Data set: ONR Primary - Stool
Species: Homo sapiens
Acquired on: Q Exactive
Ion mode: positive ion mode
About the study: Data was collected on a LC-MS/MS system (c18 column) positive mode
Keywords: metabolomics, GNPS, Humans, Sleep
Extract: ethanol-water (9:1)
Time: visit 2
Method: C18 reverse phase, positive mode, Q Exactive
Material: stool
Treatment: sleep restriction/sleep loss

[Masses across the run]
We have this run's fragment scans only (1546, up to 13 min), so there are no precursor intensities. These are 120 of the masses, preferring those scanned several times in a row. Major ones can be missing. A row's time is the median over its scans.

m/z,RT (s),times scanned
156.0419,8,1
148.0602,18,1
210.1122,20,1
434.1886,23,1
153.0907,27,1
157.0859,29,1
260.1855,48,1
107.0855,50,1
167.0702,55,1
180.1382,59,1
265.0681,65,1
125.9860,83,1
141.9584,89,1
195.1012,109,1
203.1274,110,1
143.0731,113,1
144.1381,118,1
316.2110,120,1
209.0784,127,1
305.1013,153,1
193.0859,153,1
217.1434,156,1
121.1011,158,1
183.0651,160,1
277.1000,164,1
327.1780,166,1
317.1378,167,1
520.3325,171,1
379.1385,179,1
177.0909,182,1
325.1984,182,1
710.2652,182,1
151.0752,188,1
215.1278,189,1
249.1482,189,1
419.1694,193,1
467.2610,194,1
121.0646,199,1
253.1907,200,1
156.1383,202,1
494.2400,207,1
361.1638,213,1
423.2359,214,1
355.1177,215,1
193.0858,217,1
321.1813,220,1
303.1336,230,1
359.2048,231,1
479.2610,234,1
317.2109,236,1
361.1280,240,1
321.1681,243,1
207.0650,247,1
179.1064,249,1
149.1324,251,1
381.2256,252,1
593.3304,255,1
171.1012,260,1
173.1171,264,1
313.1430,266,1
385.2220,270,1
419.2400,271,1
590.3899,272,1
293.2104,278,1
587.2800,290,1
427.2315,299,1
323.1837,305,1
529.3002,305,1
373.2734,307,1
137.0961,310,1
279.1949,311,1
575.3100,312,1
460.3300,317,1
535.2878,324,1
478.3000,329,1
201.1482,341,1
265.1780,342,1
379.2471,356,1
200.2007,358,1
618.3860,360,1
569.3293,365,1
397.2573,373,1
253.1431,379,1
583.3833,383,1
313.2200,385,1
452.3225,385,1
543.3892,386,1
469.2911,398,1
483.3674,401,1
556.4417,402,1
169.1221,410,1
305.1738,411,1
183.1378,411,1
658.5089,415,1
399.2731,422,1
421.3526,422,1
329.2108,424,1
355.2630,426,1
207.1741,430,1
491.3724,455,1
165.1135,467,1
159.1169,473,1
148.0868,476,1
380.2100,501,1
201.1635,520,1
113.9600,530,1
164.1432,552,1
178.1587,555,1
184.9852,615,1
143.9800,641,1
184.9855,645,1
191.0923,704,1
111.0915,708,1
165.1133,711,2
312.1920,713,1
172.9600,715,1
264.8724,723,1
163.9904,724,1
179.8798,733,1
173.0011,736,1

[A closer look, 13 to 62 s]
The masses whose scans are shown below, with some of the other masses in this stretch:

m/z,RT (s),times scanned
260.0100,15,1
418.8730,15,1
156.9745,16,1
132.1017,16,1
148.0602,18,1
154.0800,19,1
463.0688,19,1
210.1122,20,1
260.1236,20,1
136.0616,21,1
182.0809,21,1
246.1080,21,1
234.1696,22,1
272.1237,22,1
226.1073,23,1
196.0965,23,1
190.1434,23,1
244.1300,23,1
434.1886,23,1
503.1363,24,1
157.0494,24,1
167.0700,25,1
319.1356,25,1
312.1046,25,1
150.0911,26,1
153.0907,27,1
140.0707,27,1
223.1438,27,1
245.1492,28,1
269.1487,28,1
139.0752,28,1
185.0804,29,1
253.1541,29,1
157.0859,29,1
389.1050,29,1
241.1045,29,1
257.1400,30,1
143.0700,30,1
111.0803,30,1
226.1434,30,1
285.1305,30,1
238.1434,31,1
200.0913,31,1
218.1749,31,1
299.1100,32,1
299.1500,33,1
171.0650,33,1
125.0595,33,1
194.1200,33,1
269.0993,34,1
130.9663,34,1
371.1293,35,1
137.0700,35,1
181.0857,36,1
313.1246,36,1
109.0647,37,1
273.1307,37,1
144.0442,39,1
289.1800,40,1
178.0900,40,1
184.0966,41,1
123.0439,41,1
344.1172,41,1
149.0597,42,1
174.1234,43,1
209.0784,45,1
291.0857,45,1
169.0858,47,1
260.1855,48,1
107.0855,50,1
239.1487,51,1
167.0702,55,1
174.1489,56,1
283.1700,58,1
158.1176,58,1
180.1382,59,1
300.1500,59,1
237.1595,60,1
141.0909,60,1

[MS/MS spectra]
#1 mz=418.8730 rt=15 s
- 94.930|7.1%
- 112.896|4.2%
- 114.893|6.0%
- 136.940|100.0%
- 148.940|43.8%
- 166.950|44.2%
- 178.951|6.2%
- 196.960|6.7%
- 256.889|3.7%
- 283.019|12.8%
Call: Likely inorganic or metal-containing ion. (p = 0.65)

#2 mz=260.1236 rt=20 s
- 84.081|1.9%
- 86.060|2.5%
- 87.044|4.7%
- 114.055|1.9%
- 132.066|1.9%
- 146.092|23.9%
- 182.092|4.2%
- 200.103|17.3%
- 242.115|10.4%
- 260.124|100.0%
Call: The ion is C10H18N3O5+. (p = 0.98).
Peak formulas, by exact mass:
260.124 precursor
242.115 C10H16N3O4+
200.103 C8H14N3O3+
182.092 C8H12N3O2+
146.092 C5H12N3O2+
132.066 C5H10NO3+
114.055 C5H8NO2+
87.044 C4H7O2+
86.060 C4H8NO+
84.081 C5H10N+

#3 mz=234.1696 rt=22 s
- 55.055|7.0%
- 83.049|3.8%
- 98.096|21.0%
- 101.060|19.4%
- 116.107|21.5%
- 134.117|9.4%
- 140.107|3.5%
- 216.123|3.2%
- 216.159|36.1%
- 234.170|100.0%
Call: Likely formula C11H23NO4 ([M+H]+, ion C11H24NO4+). (p = 0.97).
Candidates for C11H23NO4 [M+H]+, with the chance of each:
CC(O)CN(CCCCC(=O)O)CC(C)O (in silico) (0.11)
not listed (0.89)
Peak formulas, by exact mass:
234.170 precursor
216.159 C11H22NO3+
140.107 C8H14NO+
134.117 C6H16NO2+
116.107 C6H14NO+
101.060 C5H9O2+
98.096 C6H12N+
83.049 C5H7O+
55.055 C4H7+

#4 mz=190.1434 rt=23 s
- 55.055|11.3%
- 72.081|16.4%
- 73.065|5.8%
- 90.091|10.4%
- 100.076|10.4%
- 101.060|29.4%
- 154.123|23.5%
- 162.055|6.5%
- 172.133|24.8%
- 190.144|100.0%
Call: Likely formula C9H19NO3 ([M+H]+, ion C9H20NO3+). (p = 0.99).
Candidates for C9H19NO3 [M+H]+, with the chance of each:
CC(O)C(C)NCCCCC(=O)O (in silico) (0.08)
5-(4-hydroxybutylamino)pentanoic acid, O=C(O)CCCCNCCCCO (0.07)
not listed (0.85)
Peak formulas, by exact mass:
190.144 precursor
172.133 C9H18NO2+
154.123 C9H16NO+
101.060 C5H9O2+
100.076 C5H10NO+
90.091 C4H12NO+
73.065 C4H9O+
72.081 C4H10N+
55.055 C4H7+

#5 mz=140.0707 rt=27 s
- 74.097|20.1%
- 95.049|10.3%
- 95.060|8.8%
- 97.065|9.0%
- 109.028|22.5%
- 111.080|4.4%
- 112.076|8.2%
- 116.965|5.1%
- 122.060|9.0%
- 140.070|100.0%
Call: The ion is C7H10NO2+. (p = 0.99).
Peak formulas, by exact mass:
140.070 precursor
122.060 C7H8NO+
112.076 C6H10NO+
109.028 C6H5O2+
97.065 C6H9O+
95.049 C6H7O+

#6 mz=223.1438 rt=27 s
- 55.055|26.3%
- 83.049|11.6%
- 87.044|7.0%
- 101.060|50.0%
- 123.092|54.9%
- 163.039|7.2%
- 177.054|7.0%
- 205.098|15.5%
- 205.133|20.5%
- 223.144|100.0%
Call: Best ion formula, uncertain: C12H19N2O2+. (p = 0.64).
Peak formulas, by exact mass:
223.144 precursor
205.133 C12H17N2O+
123.092 C7H11N2+
101.060 C5H9O2+
87.044 C4H7O2+
83.049 C5H7O+
55.055 C4H7+

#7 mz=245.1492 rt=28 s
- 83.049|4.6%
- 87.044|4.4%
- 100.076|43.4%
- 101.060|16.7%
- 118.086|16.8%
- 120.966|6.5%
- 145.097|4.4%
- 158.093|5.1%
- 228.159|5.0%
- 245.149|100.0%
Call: The ion is C11H21N2O4+. (p = 1.00).
Peak formulas, by exact mass:
245.149 precursor
145.097 C6H13N2O2+
118.086 C5H12NO2+
101.060 C5H9O2+
100.076 C5H10NO+
87.044 C4H7O2+
83.049 C5H7O+

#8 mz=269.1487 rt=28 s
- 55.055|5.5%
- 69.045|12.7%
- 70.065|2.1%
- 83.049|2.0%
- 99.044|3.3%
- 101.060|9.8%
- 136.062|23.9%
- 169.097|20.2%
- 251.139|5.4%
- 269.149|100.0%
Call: Best ion formula, uncertain: C13H21N2O4+. This ion alone may not settle the call. (p = 0.53).
Peak formulas, by exact mass:
269.149 precursor
251.139 C13H19N2O3+
169.097 C8H13N2O2+
101.060 C5H9O2+
99.044 C5H7O2+
83.049 C5H7O+
70.065 C4H8N+
69.045 C3H5N2+
55.055 C4H7+

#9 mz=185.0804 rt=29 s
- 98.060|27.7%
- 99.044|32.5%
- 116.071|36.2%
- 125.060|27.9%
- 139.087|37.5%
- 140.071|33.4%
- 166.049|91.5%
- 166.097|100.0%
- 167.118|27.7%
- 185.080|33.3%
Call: Precursor loses C2H4O2 to 125.060. Small ions: 140.071 C7H10NO2+, 139.087 C7H11N2O+, 125.060 C7H9O2+, 116.071 C5H10NO2+, 99.044 C5H7O2+.

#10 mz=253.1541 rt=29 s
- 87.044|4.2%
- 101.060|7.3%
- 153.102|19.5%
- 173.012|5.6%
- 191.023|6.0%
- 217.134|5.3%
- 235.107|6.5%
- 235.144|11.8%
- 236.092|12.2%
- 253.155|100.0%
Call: Best ion formula, uncertain: C13H21N2O3+. (p = 0.61).
Peak formulas, by exact mass:
253.155 precursor
235.144 C13H19N2O2+
217.134 C13H17N2O+
153.102 C8H13N2O+
101.060 C5H9O2+
87.044 C4H7O2+

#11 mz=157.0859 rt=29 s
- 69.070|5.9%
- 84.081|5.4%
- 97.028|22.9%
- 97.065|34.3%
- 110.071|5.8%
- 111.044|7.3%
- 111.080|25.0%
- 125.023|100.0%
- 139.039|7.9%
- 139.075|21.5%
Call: Likely formula C8H12O3 ([M+H]+, ion C8H13O3+). (p = 0.93).
Peak formulas, by exact mass:
139.075 C8H11O2+
111.080 C7H11O+
111.044 C6H7O2+
97.065 C6H9O+
97.028 C5H5O2+
69.070 C5H9+

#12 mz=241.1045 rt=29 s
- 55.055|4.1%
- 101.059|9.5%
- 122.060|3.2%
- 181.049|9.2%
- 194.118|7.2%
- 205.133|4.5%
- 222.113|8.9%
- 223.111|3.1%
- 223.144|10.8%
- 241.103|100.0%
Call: Small ions: 122.060 C7H8NO+, 101.059 C5H9O2+, 55.055 C4H7+.

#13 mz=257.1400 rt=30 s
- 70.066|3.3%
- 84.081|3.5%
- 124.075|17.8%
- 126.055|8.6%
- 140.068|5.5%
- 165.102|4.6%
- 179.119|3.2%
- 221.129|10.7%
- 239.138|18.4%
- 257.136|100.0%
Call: Small ions: 165.102 C9H13N2O+, 124.075 C7H10NO+, 84.081 C5H10N+, 70.066 C4H8N+. Often a marker: 84.081 (lysine or pipecolate immonium), 70.066 (proline immonium); isomers are possible.

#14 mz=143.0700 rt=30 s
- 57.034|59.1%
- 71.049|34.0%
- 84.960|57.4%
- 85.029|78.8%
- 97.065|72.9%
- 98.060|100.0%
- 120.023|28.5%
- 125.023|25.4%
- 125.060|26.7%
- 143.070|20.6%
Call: Likely formula C7H10O3 ([M+H]+, ion C7H11O3+). (p = 0.74).
Peak formulas, by exact mass:
143.070 precursor
125.060 C7H9O2+
97.065 C6H9O+
85.029 C4H5O2+
71.049 C4H7O+
57.034 C3H5O+

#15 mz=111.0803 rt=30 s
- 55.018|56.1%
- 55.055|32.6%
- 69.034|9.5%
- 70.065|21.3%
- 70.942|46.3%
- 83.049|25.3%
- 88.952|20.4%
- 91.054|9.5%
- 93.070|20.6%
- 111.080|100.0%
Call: Precursor loses H2O to 93.070, C2H4 to 83.049, C3H6 to 69.034, C4H8 to 55.018. Small ions: 93.070 C7H9+, 83.049 C5H7O+, 70.065 C4H8N+, 69.034 C4H5O+, 55.055 C4H7+, 55.018 C3H3O+. Often a marker: 70.065 (proline immonium); isomers are possible.

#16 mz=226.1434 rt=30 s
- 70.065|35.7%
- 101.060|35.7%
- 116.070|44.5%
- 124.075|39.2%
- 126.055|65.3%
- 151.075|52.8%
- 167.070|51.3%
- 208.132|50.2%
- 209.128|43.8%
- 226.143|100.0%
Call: The ion is C12H20NO3+. (p = 0.99).
Peak formulas, by exact mass:
226.143 precursor
208.132 C12H18NO2+
167.070 C9H11O3+
151.075 C9H11O2+
126.055 C6H8NO2+
124.075 C7H10NO+
116.070 C5H10NO2+
101.060 C5H9O2+
70.065 C4H8N+

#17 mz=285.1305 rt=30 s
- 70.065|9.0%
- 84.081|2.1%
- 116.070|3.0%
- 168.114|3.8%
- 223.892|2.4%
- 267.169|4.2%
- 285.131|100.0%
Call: Small ions: 116.070 C5H10NO2+, 84.081 C5H10N+, 70.065 C4H8N+. Often a marker: 84.081 (lysine or pipecolate immonium), 70.065 (proline immonium); isomers are possible.

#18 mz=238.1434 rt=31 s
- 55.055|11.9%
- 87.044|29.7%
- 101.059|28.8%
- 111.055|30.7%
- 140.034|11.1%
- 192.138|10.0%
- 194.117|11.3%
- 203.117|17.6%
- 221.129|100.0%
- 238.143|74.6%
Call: The ion is C13H20NO3+. This scan alone may not settle the call.

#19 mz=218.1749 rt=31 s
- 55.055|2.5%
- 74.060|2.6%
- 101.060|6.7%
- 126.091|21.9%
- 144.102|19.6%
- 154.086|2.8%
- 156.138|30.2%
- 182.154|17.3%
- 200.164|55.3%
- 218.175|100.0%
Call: Likely formula C11H23NO3 ([M+H]+, ion C11H24NO3+). (p = 0.94).
Peak formulas, by exact mass:
218.175 precursor
200.164 C11H22NO2+
182.154 C11H20NO+
156.138 C9H18NO+
144.102 C7H14NO2+
101.060 C5H9O2+
74.060 C3H8NO+
55.055 C4H7+

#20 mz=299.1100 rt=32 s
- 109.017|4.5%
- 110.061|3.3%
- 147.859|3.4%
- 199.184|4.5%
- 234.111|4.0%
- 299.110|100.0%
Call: Best ion formula, uncertain: C12H20NaO7+. This ion alone may not settle the call.

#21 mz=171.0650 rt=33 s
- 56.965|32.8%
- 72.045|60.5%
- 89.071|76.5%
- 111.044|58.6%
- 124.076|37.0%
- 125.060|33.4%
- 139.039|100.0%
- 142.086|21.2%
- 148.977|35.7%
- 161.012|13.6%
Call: Likely formula C8H10O4 ([M+H]+, ion C8H11O4+).

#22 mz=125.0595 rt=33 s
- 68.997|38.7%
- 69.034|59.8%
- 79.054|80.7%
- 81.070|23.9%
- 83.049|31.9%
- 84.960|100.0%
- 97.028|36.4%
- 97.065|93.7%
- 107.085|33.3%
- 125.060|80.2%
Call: Comes out with scan 14, and together they fit one molecule, C7H10O3, as [M+H]+ there and [M+H-H2O]+ here. So this ion is probably C7H9O2+.
Peak formulas, by exact mass:
125.060 precursor
97.065 C6H9O+
97.028 C5H5O2+
83.049 C5H7O+
81.070 C6H9+
79.054 C6H7+
69.034 C4H5O+
68.997 C3HO2+

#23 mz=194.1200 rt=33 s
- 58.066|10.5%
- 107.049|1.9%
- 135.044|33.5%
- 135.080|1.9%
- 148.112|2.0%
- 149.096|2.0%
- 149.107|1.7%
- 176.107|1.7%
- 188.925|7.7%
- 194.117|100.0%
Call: Likely formula C11H15NO2 ([M+H]+, ion C11H16NO2+). (p = 0.86).
Candidates for C11H15NO2 [M+H]+, with the chance of each:
Butyl 4-aminobenzoate, CCCCOC(=O)c1ccc(N)cc1 (0.28)
pentyl pyridine-4-carboxylate, CCCCCOC(=O)c1ccncc1 (0.07)
not listed (0.65)
Peak formulas, by exact mass:
194.117 precursor
176.107 C11H14NO+
149.096 C10H13O+
148.112 C10H14N+
135.080 C9H11O+
135.044 C8H7O2+
107.049 C7H7O+
58.066 C3H8N+

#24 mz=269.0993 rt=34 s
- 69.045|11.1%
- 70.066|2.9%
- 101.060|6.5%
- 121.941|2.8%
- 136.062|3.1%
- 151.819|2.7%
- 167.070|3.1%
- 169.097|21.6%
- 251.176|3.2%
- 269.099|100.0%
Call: Small ions: 136.062 C5H6N5+, 101.060 C5H9O2+, 70.066 C4H8N+, 69.045 C3H5N2+.

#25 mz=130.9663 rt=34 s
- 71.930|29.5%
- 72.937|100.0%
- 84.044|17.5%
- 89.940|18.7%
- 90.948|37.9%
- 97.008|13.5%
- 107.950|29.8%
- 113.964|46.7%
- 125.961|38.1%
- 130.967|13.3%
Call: Likely inorganic or metal-containing ion. (p = 0.80)

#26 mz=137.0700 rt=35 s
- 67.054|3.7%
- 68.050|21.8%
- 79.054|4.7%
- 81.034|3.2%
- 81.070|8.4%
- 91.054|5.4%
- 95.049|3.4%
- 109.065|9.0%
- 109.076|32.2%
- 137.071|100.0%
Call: The ion is C7H9N2O+. (p = 0.93).
Peak formulas, by exact mass:
137.071 precursor
109.076 C6H9N2+
95.049 C6H7O+
81.070 C6H9+
81.034 C5H5O+
79.054 C6H7+
68.050 C4H6N+
67.054 C5H7+

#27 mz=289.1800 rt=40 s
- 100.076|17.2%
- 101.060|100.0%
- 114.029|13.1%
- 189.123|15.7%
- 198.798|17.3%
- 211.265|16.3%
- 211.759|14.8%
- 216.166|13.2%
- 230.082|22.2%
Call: Small ions: 101.060 C5H9O2+, 100.076 C5H10NO+.

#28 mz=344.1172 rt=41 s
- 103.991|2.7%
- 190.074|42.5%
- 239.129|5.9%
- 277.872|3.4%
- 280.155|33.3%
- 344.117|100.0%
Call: No annotation.

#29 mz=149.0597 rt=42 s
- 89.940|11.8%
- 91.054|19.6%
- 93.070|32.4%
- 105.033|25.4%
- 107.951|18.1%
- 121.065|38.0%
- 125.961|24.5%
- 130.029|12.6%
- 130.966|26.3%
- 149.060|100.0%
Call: The ion is C9H9O2+. (p = 0.99).
Candidates for C9H8O2 [M+H]+, with the chance of each:
Sistopyrone, C=C=CCc1ccoc(=O)c1 (0.14)
1,6-dihydrocyclohepta[c]furan-3-one, O=C1OCC2=C1C=CCC=C2 (0.03)
not listed (0.83)
Peak formulas, by exact mass:
149.060 precursor
121.065 C8H9O+
105.033 C7H5O+
93.070 C7H9+
91.054 C7H7+

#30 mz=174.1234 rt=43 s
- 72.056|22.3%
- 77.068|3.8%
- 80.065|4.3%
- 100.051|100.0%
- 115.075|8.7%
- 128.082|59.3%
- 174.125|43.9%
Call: Likely formula C7H15N3O2 ([M+H]+, ion C7H16N3O2+). (p = 0.93).
Candidates for C7H15N3O2 [M+H]+, with the chance of each:
5-ethoxy-4-ethyl-1-methyl-1,2,4-triazolidin-3-one, CCOC1N(C)NC(=O)N1CC (0.14)
5-ethoxy-4-ethyl-2-methyl-3H-1,2,4-triazol-3-ol, CCOC1=NN(C)C(O)N1CC (0.05)
methyl 2-methylimino-2-(2-propan-2-ylhydrazinyl)acetate, CN=C(NNC(C)C)C(=O)OC (0.04)
not listed (0.77)
Peak formulas, by exact mass:
174.125 precursor
128.082 C5H10N3O+
115.075 C6H11O2+
100.051 C3H6N3O+

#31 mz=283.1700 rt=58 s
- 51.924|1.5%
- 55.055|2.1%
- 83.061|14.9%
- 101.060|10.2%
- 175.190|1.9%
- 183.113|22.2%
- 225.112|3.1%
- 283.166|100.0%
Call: Small ions: 101.060 C5H9O2+, 83.061 C4H7N2+, 55.055 C4H7+.

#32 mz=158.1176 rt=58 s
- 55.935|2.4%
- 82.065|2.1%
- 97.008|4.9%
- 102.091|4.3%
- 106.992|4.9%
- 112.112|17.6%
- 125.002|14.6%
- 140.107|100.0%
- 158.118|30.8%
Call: The ion is C8H16NO2+. (p = 1.00).
Peak formulas, by exact mass:
158.118 precursor
140.107 C8H14NO+
112.112 C7H14N+
102.091 C5H12NO+

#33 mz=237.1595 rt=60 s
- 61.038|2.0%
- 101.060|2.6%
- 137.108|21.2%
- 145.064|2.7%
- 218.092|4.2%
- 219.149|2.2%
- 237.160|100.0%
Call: Best ion formula, uncertain: C13H21N2O2+. (p = 0.85).
Peak formulas, by exact mass:
237.160 precursor
219.149 C13H19N2O+
145.064 C10H9O+
137.108 C8H13N2+
101.060 C5H9O2+

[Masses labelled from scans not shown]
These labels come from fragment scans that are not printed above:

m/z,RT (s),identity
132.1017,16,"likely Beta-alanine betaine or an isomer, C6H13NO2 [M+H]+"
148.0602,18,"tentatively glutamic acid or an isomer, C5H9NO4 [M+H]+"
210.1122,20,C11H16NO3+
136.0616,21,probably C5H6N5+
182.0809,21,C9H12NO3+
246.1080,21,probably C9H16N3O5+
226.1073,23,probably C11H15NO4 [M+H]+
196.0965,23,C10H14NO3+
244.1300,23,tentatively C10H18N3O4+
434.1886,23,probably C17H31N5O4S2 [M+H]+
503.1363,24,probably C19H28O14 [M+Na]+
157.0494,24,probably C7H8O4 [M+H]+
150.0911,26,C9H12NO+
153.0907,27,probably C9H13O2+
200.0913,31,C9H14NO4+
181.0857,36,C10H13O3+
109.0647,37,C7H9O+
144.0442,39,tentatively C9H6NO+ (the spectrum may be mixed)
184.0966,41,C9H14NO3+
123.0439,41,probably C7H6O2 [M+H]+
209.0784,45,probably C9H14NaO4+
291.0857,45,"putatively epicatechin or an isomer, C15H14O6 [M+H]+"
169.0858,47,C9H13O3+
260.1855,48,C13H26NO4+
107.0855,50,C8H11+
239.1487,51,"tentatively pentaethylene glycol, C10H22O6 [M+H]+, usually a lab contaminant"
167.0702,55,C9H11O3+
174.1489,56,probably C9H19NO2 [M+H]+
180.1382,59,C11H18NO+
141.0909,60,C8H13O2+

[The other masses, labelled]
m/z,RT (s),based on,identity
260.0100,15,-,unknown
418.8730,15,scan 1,probably an inorganic or metal-containing ion
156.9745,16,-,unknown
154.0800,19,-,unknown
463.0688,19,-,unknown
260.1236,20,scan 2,C10H18N3O5+
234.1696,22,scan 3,probably C11H23NO4 [M+H]+
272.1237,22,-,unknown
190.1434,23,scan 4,probably C9H19NO3 [M+H]+
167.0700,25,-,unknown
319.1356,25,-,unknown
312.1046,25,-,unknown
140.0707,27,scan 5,C7H10NO2+
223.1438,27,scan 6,tentatively C12H19N2O2+
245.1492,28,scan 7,C11H21N2O4+
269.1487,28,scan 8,tentatively C13H21N2O4+
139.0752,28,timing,probably [M+H-H2O]+ of the molecule that gives 157.0859 (C8H12O3)
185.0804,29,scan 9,unknown
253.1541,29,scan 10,tentatively C13H21N2O3+
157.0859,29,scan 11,probably C8H12O3 [M+H]+
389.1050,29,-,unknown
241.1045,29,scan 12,unknown
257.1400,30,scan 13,unknown
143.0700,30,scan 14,probably C7H10O3 [M+H]+
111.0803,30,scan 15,unknown
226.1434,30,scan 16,C12H20NO3+
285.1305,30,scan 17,unknown
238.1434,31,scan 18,probably C13H20NO3+
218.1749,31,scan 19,probably C11H23NO3 [M+H]+
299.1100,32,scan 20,tentatively C12H20NaO7+
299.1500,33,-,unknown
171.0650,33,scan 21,probably C8H10O4 [M+H]+
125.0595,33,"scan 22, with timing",probably [M+H-H2O]+ of the molecule that gives 143.0700 (C7H10O3)
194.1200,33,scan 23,probably C11H15NO2 [M+H]+
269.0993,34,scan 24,unknown
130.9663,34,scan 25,probably an inorganic or metal-containing ion
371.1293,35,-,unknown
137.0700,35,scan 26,C7H9N2O+
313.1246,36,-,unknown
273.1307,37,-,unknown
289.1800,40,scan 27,unknown
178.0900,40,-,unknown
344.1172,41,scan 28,unknown
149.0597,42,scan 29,C9H9O2+
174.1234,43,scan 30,probably C7H15N3O2 [M+H]+
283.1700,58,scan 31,unknown
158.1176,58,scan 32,C8H16NO2+
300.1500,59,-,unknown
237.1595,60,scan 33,tentatively C13H21N2O2+

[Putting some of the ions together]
- At 29 s, 2 masses probably come from one molecule, C8H12O3: 157.0859 [M+H]+ and 139.0752 [M+H-H2O]+.
- At 30 s, 2 masses probably come from one molecule, C7H10O3: 143.0700 [M+H]+ and 125.0595 [M+H-H2O]+.